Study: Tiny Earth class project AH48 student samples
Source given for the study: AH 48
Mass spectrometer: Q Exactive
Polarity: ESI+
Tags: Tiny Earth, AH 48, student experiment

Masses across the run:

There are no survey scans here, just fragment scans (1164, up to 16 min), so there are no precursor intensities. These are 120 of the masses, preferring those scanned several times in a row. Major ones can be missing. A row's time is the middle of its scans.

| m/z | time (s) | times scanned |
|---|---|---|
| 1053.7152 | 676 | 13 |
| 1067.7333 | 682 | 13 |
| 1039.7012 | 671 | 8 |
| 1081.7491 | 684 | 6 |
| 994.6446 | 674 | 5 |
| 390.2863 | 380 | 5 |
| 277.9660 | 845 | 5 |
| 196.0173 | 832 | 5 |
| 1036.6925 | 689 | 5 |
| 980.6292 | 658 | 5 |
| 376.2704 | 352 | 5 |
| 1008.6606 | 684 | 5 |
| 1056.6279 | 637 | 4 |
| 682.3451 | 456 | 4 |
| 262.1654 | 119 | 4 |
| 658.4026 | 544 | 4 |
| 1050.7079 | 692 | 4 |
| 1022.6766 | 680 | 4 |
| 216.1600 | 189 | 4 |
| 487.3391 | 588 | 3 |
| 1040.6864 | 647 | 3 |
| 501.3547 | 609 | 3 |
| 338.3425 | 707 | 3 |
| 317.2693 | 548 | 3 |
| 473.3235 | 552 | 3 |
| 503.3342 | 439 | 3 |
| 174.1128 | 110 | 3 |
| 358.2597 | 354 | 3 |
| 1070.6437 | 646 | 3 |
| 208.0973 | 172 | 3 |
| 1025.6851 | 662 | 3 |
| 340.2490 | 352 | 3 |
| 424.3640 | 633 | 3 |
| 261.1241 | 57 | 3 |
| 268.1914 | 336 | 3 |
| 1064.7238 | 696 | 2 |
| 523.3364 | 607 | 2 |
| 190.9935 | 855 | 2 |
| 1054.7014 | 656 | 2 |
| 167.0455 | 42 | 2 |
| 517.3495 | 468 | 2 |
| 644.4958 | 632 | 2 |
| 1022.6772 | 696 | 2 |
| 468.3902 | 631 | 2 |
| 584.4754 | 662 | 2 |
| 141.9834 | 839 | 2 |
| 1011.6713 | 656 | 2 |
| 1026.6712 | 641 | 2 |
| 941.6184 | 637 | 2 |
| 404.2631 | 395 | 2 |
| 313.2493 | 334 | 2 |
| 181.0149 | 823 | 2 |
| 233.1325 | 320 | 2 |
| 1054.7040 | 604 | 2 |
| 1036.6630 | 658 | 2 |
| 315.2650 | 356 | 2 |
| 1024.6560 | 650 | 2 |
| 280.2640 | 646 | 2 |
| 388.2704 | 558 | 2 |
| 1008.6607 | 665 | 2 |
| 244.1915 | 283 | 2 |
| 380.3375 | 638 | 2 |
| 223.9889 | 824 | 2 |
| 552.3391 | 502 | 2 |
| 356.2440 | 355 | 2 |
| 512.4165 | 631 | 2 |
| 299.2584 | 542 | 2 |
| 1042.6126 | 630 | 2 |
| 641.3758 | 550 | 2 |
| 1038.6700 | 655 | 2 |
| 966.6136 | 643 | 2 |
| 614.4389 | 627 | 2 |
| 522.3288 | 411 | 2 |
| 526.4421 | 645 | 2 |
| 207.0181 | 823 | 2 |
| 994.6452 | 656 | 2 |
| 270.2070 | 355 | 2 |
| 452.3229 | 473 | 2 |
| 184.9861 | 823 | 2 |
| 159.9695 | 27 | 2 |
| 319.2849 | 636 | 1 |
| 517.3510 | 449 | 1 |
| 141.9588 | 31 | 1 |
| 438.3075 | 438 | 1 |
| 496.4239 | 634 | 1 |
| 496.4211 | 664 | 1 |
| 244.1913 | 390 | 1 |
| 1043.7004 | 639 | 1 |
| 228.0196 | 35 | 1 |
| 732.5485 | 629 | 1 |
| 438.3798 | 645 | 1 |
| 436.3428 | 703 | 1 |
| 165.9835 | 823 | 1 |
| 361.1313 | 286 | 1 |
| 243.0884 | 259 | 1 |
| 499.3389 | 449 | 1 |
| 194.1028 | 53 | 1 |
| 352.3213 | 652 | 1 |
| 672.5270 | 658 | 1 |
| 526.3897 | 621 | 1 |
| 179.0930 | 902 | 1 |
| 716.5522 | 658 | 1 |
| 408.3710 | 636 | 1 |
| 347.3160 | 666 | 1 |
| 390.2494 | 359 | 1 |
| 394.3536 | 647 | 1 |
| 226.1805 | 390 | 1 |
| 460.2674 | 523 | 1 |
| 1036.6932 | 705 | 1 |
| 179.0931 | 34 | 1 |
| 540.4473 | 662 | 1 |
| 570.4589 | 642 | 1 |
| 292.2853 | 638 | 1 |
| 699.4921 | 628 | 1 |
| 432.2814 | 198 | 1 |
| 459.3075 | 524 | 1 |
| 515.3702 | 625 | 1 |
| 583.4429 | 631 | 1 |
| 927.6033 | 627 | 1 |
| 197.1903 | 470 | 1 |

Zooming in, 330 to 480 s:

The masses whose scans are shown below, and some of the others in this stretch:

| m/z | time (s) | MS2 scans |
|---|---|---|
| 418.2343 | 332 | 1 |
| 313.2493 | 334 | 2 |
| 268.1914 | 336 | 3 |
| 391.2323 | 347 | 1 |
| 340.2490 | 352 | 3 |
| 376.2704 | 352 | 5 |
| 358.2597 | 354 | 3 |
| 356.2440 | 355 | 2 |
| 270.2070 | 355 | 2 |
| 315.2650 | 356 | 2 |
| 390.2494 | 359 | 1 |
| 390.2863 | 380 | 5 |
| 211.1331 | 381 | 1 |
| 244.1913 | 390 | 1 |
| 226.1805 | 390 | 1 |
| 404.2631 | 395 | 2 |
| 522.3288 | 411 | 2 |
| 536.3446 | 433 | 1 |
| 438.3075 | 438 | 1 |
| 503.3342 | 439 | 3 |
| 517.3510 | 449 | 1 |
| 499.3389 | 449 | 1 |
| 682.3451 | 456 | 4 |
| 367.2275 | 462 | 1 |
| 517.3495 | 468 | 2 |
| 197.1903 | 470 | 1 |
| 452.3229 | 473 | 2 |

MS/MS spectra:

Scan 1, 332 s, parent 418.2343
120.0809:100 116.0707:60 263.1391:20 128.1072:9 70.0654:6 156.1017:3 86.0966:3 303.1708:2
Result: Ion C22H32N3O5+, likely [M+H]+ of C22H31N3O5; structure open. (p = 1.00).
Possible structures for C22H31N3O5 [M+H]+ (probability):
- CCC(C)C(NC(C)=O)C(=O)NC(Cc1ccccc1)C(=O)N1CCCC1C(=O)O (in silico) (11%)
- CC(=O)NC(CC(C)C)C(=O)NC(Cc1ccccc1)C(=O)N1CCCC1C(=O)O (in silico) (10%)
- none of these (79%)
Peak assignments:
- 70.0654 = C4H8N+
- 116.0707 = C5H10NO2+
- 120.0809 = C8H10N+
- 128.1072 = C7H14NO+
- 263.1391 = C14H19N2O3+

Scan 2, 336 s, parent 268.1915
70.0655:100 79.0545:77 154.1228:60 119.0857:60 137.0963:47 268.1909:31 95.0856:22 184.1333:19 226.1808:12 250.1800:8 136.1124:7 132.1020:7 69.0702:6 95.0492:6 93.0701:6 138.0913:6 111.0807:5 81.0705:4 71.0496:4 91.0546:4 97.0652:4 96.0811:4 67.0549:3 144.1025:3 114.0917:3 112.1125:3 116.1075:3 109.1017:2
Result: The ion is C15H26NO3+. (p = 1.00).
Peak assignments:
- 69.0702 = C5H9+
- 70.0655 = C4H8N+
- 71.0496 = C4H7O+
- 79.0545 = C6H7+
- 81.0705 = C6H9+
- 91.0546 = C7H7+
- 93.0701 = C7H9+
- 95.0492 = C6H7O+
- 95.0856 = C7H11+
- 97.0652 = C6H9O+
- 111.0807 = C7H11O+
- 119.0857 = C9H11+
- 132.1020 = C6H14NO2+
- 136.1124 = C9H14N+
- 137.0963 = C9H13O+
- 138.0913 = C8H12NO+
- 154.1228 = C9H16NO+
- 184.1333 = C10H18NO2+ (C5H8O lost)
- 226.1808 = C13H24NO2+ (C2H2O lost)
- 250.1800 = C15H24NO2+ (H2O lost)
- 268.1909 = precursor

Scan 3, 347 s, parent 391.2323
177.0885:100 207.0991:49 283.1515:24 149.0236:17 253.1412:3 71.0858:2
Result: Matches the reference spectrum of Hexa(methoxymethyl)melamine. Formula C15H30N6O6, ion [M+H]+, structure COCN(COC)c1nc(N(COC)COC)nc(N(COC)COC)n1. Compound class: Organic nitrogen compounds / Organonitrogen compounds.
Peak assignments:
- 177.0885 = C7H9N6+
- 207.0991 = C8H11N6O+

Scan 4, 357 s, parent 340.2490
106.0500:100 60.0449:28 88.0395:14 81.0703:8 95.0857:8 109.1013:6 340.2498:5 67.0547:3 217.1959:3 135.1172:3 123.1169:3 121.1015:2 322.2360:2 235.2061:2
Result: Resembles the [M+H-H2O]+ spectrum of 3-hydroxylauroyl serine (CCCCCCCCCC(O)CC(=O)NC(CO)C(=O)O, m/z 286.2013); the precursor differs by +C4H6. That gives C19H34NO4+. The link is tentative.
Peak assignments:
- 60.0449 = C2H6NO+
- 67.0547 = C5H7+
- 81.0703 = C6H9+
- 88.0395 = C3H6NO2+
- 95.0857 = C7H11+
- 106.0500 = C3H8NO3+
- 109.1013 = C8H13+
- 121.1015 = C9H13+
- 123.1169 = C9H15+
- 135.1172 = C10H15+
- 217.1959 = C16H25+
- 235.2061 = C16H27O+
- 340.2498 = precursor

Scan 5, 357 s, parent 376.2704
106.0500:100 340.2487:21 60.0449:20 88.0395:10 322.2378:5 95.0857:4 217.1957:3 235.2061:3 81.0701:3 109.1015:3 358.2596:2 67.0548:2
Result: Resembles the [M+H]+ spectrum of 3-hydroxyhexadecanoyl serine (CCCCCCCCCCCCCC(O)CC(=O)NC(CO)C(=O)O, m/z 360.2744); the precursor differs by +O. Ion C19H38NO6+, neutral C19H37NO6. Most simply an extra oxygen (hydroxylated or oxidized form), position undetermined. The formula is firmer than the structure.
Peak assignments:
- 60.0449 = C2H6NO+
- 67.0548 = C5H7+
- 81.0701 = C6H9+
- 88.0395 = C3H6NO2+
- 95.0857 = C7H11+
- 106.0500 = C3H8NO3+
- 109.1015 = C8H13+
- 235.2061 = C16H27O+
- 340.2487 = C19H34NO4+ (2 H2O lost)
- 358.2596 = C19H36NO5+ (H2O lost)

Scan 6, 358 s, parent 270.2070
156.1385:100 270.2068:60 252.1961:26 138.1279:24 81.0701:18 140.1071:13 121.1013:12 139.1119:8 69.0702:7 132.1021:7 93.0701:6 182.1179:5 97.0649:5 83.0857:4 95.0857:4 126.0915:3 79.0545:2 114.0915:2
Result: The ion is C15H28NO3+. (p = 1.00).
Peak assignments:
- 69.0702 = C5H9+
- 81.0701 = C6H9+
- 83.0857 = C6H11+
- 93.0701 = C7H9+
- 95.0857 = C7H11+
- 97.0649 = C6H9O+
- 121.1013 = C9H13+
- 132.1021 = C6H14NO2+
- 138.1279 = C9H16N+
- 139.1119 = C9H15O+
- 140.1071 = C8H14NO+
- 156.1385 = C9H18NO+
- 182.1179 = C10H16NO2+ (C5H12O lost)
- 252.1961 = C15H26NO2+ (H2O lost)
- 270.2068 = precursor

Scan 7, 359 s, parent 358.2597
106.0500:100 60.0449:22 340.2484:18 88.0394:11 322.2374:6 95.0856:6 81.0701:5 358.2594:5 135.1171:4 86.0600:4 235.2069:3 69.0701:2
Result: Appears at about the same time as scan 5, and together they fit one molecule, C19H37NO6, as [M+H]+ there and [M+H-H2O]+ here. The ion is then C19H36NO5+.
Peak assignments:
- 60.0449 = C2H6NO+
- 69.0701 = C5H9+
- 81.0701 = C6H9+
- 88.0394 = C3H6NO2+
- 95.0856 = C7H11+
- 106.0500 = C3H8NO3+
- 135.1171 = C10H15+
- 235.2069 = C16H27O+
- 322.2374 = C19H32NO3+ (2 H2O lost)
- 340.2484 = C19H34NO4+ (H2O lost)
- 358.2594 = precursor

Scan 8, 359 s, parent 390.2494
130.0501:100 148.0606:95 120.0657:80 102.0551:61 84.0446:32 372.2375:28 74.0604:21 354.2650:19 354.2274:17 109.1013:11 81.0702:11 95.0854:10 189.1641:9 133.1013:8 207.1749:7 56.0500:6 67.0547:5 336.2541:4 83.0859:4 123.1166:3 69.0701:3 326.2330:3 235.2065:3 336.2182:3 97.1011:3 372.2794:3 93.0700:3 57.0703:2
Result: Ion C19H36NO7+, likely [M+H]+ of C19H35NO7; structure open. (p = 0.96). Class: Carboxylic acids and derivatives.
Possible structures for C19H35NO7 [M+H]+ (probability):
- CC(O)CCCCCCCCCC(O)CC(=O)NC(CCC(=O)O)C(=O)O (in silico) (8%)
- CCCC(O)CCCCCCCC(O)CC(=O)NC(CCC(=O)O)C(=O)O (in silico) (6%)
- none of these (86%)
Peak assignments:
- 56.0500 = C3H6N+
- 67.0547 = C5H7+
- 74.0604 = C3H8NO+
- 81.0702 = C6H9+
- 84.0446 = C4H6NO+
- 95.0854 = C7H11+
- 102.0551 = C4H8NO2+
- 109.1013 = C8H13+
- 120.0657 = C4H10NO3+
- 130.0501 = C5H8NO3+
- 133.1013 = C10H13+
- 148.0606 = C5H10NO4+
- 189.1641 = C14H21+
- 207.1749 = C14H23O+
- 354.2274 = C19H32NO5+ (2 H2O lost)
- 372.2375 = C19H34NO6+ (H2O lost)

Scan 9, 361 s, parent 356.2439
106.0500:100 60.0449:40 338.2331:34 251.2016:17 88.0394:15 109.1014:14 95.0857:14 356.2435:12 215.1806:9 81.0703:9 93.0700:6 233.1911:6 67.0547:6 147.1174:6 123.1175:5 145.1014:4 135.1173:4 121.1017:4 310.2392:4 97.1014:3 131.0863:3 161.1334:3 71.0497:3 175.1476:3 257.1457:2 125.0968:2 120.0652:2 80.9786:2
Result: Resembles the [M+H]+ spectrum of 3-hydroxyhexadecanoyl serine (CCCCCCCCCCCCCC(O)CC(=O)NC(CO)C(=O)O, m/z 360.2744); the precursor differs by -H4. Ion C19H34NO5+, neutral C19H33NO5. Reads as four fewer hydrogens (two more double bonds or rings). Treat the relationship as a lead only.
Peak assignments:
- 60.0449 = C2H6NO+
- 67.0547 = C5H7+
- 81.0703 = C6H9+
- 88.0394 = C3H6NO2+
- 93.0700 = C7H9+
- 95.0857 = C7H11+
- 97.1014 = C7H13+
- 106.0500 = C3H8NO3+
- 109.1014 = C8H13+
- 121.1017 = C9H13+
- 123.1175 = C9H15+
- 131.0863 = C10H11+
- 135.1173 = C10H15+
- 145.1014 = C11H13+
- 215.1806 = C16H23+
- 233.1911 = C16H25O+
- 310.2392 = C18H32NO3+ (CH2O2 lost)
- 338.2331 = C19H32NO4+ (H2O lost)
- 356.2435 = precursor

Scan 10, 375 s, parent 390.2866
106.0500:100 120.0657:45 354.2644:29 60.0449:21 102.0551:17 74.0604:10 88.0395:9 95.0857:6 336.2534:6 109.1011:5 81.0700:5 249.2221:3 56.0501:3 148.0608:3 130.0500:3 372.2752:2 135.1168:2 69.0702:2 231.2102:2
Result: Level 3: related to the [M+H]+ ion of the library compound, CCCCCCCCCCCCCCCC(=O)NC(CCO)C(=O)O, with +O2 (+31.9898 Da). So [M+H]+ of C20H39NO6. The link is tentative.
Peak assignments:
- 56.0501 = C3H6N+
- 69.0702 = C5H9+
- 74.0604 = C3H8NO+
- 81.0700 = C6H9+
- 88.0395 = C3H6NO2+
- 95.0857 = C7H11+
- 102.0551 = C4H8NO2+
- 106.0500 = C3H8NO3+
- 109.1011 = C8H13+
- 120.0657 = C4H10NO3+
- 354.2644 = C20H36NO4+ (2 H2O lost)
- 372.2752 = C20H38NO5+ (H2O lost)

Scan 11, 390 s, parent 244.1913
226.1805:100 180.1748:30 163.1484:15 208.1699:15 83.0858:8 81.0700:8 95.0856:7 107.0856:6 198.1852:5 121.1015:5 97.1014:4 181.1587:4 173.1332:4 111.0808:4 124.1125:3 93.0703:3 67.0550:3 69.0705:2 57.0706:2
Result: Ion C13H26NO3+, likely [M+H]+ of C13H25NO3; structure open. (p = 0.99). Class: Fatty Acyls.
Possible structures for C13H25NO3 [M+H]+ (probability):
- 13-amino-13-oxotridecanoic acid, NC(=O)CCCCCCCCCCCC(=O)O (in silico) (21%)
- none of these (79%)
Peak assignments:
- 81.0700 = C6H9+
- 83.0858 = C6H11+
- 95.0856 = C7H11+
- 97.1014 = C7H13+
- 107.0856 = C8H11+
- 121.1015 = C9H13+
- 163.1484 = C12H19+
- 180.1748 = C12H22N+ (CH2O2 + H2O lost)
- 181.1587 = C12H21O+ (CH5NO2 lost)
- 198.1852 = C12H24NO+ (CH2O2 lost)
- 208.1699 = C13H22NO+ (2 H2O lost)
- 226.1805 = C13H24NO2+ (H2O lost)

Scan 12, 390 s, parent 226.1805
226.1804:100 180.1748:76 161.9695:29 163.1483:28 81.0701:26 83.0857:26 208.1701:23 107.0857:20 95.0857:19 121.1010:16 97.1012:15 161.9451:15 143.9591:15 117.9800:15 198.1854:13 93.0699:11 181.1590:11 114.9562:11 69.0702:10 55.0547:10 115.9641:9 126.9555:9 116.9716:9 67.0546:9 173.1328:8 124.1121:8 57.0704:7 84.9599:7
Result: Comes out with scan 11, and the two masses fit one molecule, C13H25NO3, as [M+H]+ there and [M+H-H2O]+ here. The ion is then C13H24NO2+.
Possible structures (probability):
- 13-amino-13-oxotridecanoic acid, NC(=O)CCCCCCCCCCCC(=O)O as [M+H-H2O]+ (in silico) (9%)
- azacyclotetradecane-2,14-dione, O=C1CCCCCCCCCCCC(=O)N1 as [M+H]+ (5%)
- none of these (86%)
Peak assignments:
- 55.0547 = C4H7+
- 57.0704 = C4H9+
- 67.0546 = C5H7+
- 69.0702 = C5H9+
- 81.0701 = C6H9+
- 83.0857 = C6H11+
- 93.0699 = C7H9+
- 95.0857 = C7H11+
- 97.1012 = C7H13+
- 107.0857 = C8H11+
- 121.1010 = C9H13+
- 124.1121 = C8H14N+
- 163.1483 = C12H19+ (CH5NO2 lost)
- 173.1328 = C13H17+ (2 H2O + NH3 lost)
- 180.1748 = C12H22N+ (CH2O2 lost)
- 181.1590 = C12H21O+ (CH3NO lost)
- 198.1854 = C12H24NO+ (CO lost)
- 208.1701 = C13H22NO+ (H2O lost)
- 226.1804 = precursor

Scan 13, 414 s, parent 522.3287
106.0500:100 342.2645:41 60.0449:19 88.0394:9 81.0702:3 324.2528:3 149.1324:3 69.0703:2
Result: Ion C25H48NO10+, likely [M+H]+ of C25H47NO10; structure open. (p = 0.83). Class: Fatty Acyls.
Peak assignments:
- 60.0449 = C2H6NO+
- 88.0394 = C3H6NO2+
- 106.0500 = C3H8NO3+
- 342.2645 = C19H36NO4+

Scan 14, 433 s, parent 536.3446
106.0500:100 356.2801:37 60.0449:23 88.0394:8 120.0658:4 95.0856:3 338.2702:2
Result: Precursor loses C6H12O6 to 356.2801. Formula candidates: C26H50NO10+, score 0.73. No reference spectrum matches.

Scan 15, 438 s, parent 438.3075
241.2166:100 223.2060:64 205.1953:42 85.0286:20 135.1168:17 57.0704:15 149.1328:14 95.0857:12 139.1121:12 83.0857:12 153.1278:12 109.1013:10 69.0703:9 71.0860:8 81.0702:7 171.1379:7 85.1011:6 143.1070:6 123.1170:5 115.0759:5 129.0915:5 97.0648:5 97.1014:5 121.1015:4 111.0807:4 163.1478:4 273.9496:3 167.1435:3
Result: Ion C21H44NO8+, likely [M+NH4]+ of C21H40O8; structure open. (p = 0.98).
Peak assignments:
- 57.0704 = C4H9+
- 69.0703 = C5H9+
- 71.0860 = C5H11+
- 81.0702 = C6H9+
- 83.0857 = C6H11+
- 85.0286 = C4H5O2+
- 85.1011 = C6H13+
- 95.0857 = C7H11+
- 97.0648 = C6H9O+
- 97.1014 = C7H13+
- 109.1013 = C8H13+
- 115.0759 = C6H11O2+
- 121.1015 = C9H13+
- 123.1170 = C9H15+
- 129.0915 = C7H13O2+
- 135.1168 = C10H15+
- 139.1121 = C9H15O+
- 143.1070 = C8H15O2+
- 149.1328 = C11H17+
- 153.1278 = C10H17O+
- 171.1379 = C10H19O2+
- 205.1953 = C15H25+
- 223.2060 = C15H27O+
- 241.2166 = C15H29O2+

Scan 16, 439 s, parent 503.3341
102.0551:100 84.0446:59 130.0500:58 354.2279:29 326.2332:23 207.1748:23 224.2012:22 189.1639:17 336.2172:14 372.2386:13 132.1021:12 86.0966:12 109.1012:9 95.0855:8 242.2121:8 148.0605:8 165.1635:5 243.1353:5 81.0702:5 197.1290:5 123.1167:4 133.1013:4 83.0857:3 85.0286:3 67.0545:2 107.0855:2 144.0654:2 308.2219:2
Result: Ion C25H47N2O8+, likely [M+H]+ of C25H46N2O8; structure open. (p = 0.92). Class: Carboxylic acids and derivatives.
Peak assignments:
- 81.0702 = C6H9+
- 84.0446 = C4H6NO+
- 86.0966 = C5H12N+
- 95.0855 = C7H11+
- 102.0551 = C4H8NO2+
- 109.1012 = C8H13+
- 130.0500 = C5H8NO3+
- 132.1021 = C6H14NO2+
- 148.0605 = C5H10NO4+
- 165.1635 = C12H21+
- 189.1639 = C14H21+
- 197.1290 = C10H17N2O2+
- 207.1748 = C14H23O+
- 224.2012 = C14H26NO+
- 242.2121 = C14H28NO2+
- 243.1353 = C11H19N2O4+
- 326.2332 = C18H32NO4+
- 354.2279 = C19H32NO5+
- 372.2386 = C19H34NO6+

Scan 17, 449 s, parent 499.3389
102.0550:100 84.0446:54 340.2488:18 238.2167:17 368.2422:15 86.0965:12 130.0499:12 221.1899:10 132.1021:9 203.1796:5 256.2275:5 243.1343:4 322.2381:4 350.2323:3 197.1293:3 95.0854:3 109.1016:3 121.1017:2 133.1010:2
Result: Ion C26H47N2O7+, likely [M+H]+ of C26H46N2O7; structure open. (p = 0.83).
Peak assignments:
- 84.0446 = C4H6NO+
- 86.0965 = C5H12N+
- 102.0550 = C4H8NO2+
- 130.0499 = C5H8NO3+
- 132.1021 = C6H14NO2+
- 203.1796 = C15H23+
- 221.1899 = C15H25O+
- 238.2167 = C15H28NO+
- 243.1343 = C11H19N2O4+
- 256.2275 = C15H30NO2+
- 340.2488 = C19H34NO4+
- 368.2422 = C20H34NO5+

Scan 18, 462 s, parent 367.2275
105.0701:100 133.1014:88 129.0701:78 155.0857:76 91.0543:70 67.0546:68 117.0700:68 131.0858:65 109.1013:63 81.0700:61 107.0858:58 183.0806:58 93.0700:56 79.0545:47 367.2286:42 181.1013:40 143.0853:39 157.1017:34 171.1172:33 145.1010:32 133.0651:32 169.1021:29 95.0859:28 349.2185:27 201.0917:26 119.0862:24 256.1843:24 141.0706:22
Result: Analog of Resibufogenin (CC12CCC(O)CC1CCC1C2CCC2(C)C(c3ccc(=O)oc3)CC3OC312); mass difference -18.0106, -H2O. Ion formula C24H31O3+. The scaffold is a hypothesis.
Peak assignments:
- 67.0546 = C5H7+
- 79.0545 = C6H7+
- 81.0700 = C6H9+
- 91.0543 = C7H7+
- 93.0700 = C7H9+
- 95.0859 = C7H11+
- 105.0701 = C8H9+
- 107.0858 = C8H11+
- 109.1013 = C8H13+
- 117.0700 = C9H9+
- 119.0862 = C9H11+
- 129.0701 = C10H9+
- 131.0858 = C10H11+
- 133.0651 = C9H9O+
- 133.1014 = C10H13+
- 141.0706 = C11H9+
- 143.0853 = C11H11+
- 145.1010 = C11H13+
- 157.1017 = C12H13+
- 171.1172 = C13H15+
- 183.0806 = C13H11O+
- 201.0917 = C13H13O2+
- 349.2185 = C24H29O2+ (H2O lost)
- 367.2286 = precursor

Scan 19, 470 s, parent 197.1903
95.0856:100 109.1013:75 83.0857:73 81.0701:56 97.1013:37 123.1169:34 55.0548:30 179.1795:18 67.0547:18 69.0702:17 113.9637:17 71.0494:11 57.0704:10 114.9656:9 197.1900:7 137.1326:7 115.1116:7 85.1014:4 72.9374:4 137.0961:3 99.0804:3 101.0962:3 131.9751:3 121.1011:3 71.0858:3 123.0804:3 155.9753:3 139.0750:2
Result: The ion is C13H25O+. (p = 0.92).
Peak assignments:
- 55.0548 = C4H7+
- 57.0704 = C4H9+
- 67.0547 = C5H7+
- 69.0702 = C5H9+
- 71.0494 = C4H7O+
- 81.0701 = C6H9+
- 83.0857 = C6H11+
- 85.1014 = C6H13+
- 95.0856 = C7H11+
- 97.1013 = C7H13+
- 109.1013 = C8H13+ (C5H12O lost)
- 115.1116 = C7H15O+ (C6H10 lost)
- 123.1169 = C9H15+ (C4H10O lost)
- 137.1326 = C10H17+ (C3H8O lost)
- 179.1795 = C13H23+ (H2O lost)
- 197.1900 = precursor

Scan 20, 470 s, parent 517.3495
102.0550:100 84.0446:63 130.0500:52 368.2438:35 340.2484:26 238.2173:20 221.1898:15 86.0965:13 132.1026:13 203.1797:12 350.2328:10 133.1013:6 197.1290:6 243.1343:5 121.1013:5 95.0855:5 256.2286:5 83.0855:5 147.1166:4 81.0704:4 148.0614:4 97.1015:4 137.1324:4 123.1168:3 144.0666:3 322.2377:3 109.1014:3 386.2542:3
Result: Ion C26H49N2O8+, likely [M+H]+ of C26H48N2O8; structure open. (p = 0.96). Class: Carboxylic acids and derivatives.
Peak assignments:
- 81.0704 = C6H9+
- 83.0855 = C6H11+
- 84.0446 = C4H6NO+
- 86.0965 = C5H12N+
- 95.0855 = C7H11+
- 102.0550 = C4H8NO2+
- 121.1013 = C9H13+
- 130.0500 = C5H8NO3+
- 132.1026 = C6H14NO2+
- 133.1013 = C10H13+
- 147.1166 = C11H15+
- 148.0614 = C5H10NO4+
- 197.1290 = C10H17N2O2+
- 203.1797 = C15H23+
- 221.1898 = C15H25O+
- 238.2173 = C15H28NO+
- 243.1343 = C11H19N2O4+
- 256.2286 = C15H30NO2+
- 340.2484 = C19H34NO4+
- 368.2438 = C20H34NO5+

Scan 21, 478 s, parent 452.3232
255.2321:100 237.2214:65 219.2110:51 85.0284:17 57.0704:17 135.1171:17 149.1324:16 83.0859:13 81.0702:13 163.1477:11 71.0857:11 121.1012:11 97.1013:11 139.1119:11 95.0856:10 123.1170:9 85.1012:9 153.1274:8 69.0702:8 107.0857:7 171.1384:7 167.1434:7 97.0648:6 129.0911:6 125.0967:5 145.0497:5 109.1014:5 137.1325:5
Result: Ion C22H46NO8+, likely [M+NH4]+ of C22H42O8; structure open. (p = 0.99). Class: Fatty Acyls.
Peak assignments:
- 57.0704 = C4H9+
- 69.0702 = C5H9+
- 71.0857 = C5H11+
- 81.0702 = C6H9+
- 83.0859 = C6H11+
- 85.0284 = C4H5O2+
- 85.1012 = C6H13+
- 95.0856 = C7H11+
- 97.0648 = C6H9O+
- 97.1013 = C7H13+
- 107.0857 = C8H11+
- 109.1014 = C8H13+
- 121.1012 = C9H13+
- 123.1170 = C9H15+
- 125.0967 = C8H13O+
- 129.0911 = C7H13O2+
- 135.1171 = C10H15+
- 137.1325 = C10H17+
- 139.1119 = C9H15O+
- 145.0497 = C6H9O4+
- 149.1324 = C11H17+
- 153.1274 = C10H17O+
- 163.1477 = C12H19+
- 167.1434 = C11H19O+
- 171.1384 = C10H19O2+
- 219.2110 = C16H27+
- 237.2214 = C16H29O+
- 255.2321 = C16H31O2+

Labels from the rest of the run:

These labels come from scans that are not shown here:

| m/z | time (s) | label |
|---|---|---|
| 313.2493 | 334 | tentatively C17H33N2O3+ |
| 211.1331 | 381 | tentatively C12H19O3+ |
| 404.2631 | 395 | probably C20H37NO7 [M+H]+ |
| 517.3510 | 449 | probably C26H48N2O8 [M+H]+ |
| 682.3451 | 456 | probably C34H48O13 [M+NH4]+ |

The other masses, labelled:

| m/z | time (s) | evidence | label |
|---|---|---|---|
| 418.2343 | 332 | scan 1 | probably C22H31N3O5 [M+H]+ |
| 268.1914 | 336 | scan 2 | C15H26NO3+ |
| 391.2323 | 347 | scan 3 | putatively Hexa(methoxymethyl)melamine, C15H30N6O6 [M+H]+, usually a lab contaminant |
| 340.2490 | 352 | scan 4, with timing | probably [M+H-2H2O]+ of the molecule that gives 376.2704 (C19H37NO6) |
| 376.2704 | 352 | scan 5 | probably C19H37NO6 [M+H]+ |
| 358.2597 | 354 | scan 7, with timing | probably [M+H-H2O]+ of the molecule that gives 376.2704 (C19H37NO6) |
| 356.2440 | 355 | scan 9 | probably C19H33NO5 [M+H]+ |
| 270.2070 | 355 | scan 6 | C15H28NO3+ |
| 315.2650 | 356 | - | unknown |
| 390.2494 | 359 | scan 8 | probably C19H35NO7 [M+H]+ |
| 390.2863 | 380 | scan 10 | probably C20H39NO6 [M+H]+ |
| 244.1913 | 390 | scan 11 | probably C13H25NO3 [M+H]+ |
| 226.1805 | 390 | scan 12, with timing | probably [M+H-H2O]+ of the molecule that gives 244.1913 (C13H25NO3) |
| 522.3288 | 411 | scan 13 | probably C25H47NO10 [M+H]+ |
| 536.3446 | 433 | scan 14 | unknown |
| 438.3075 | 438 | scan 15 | probably C21H40O8 [M+NH4]+ |
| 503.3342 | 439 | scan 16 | probably C25H46N2O8 [M+H]+ |
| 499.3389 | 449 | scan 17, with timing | probably [M+H-H2O]+ of the molecule that gives 517.3510 (C26H48N2O8) |
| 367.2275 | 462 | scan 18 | C24H31O3+ |
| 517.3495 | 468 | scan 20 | probably C26H48N2O8 [M+H]+ |
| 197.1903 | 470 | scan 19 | C13H25O+ |
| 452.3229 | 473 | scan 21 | probably C22H42O8 [M+NH4]+ |

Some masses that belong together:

- At 352 s, 3 masses probably come from one molecule, C19H37NO6: 376.2704 [M+H]+, 358.2597 [M+H-H2O]+ and 340.2490 [M+H-2H2O]+.
- At 390 s, 2 masses probably come from one molecule, C13H25NO3: 244.1913 [M+H]+ and 226.1805 [M+H-H2O]+.
- At 449 s, 2 masses probably come from one molecule, C26H48N2O8: 517.3510 [M+H]+ and 499.3389 [M+H-H2O]+.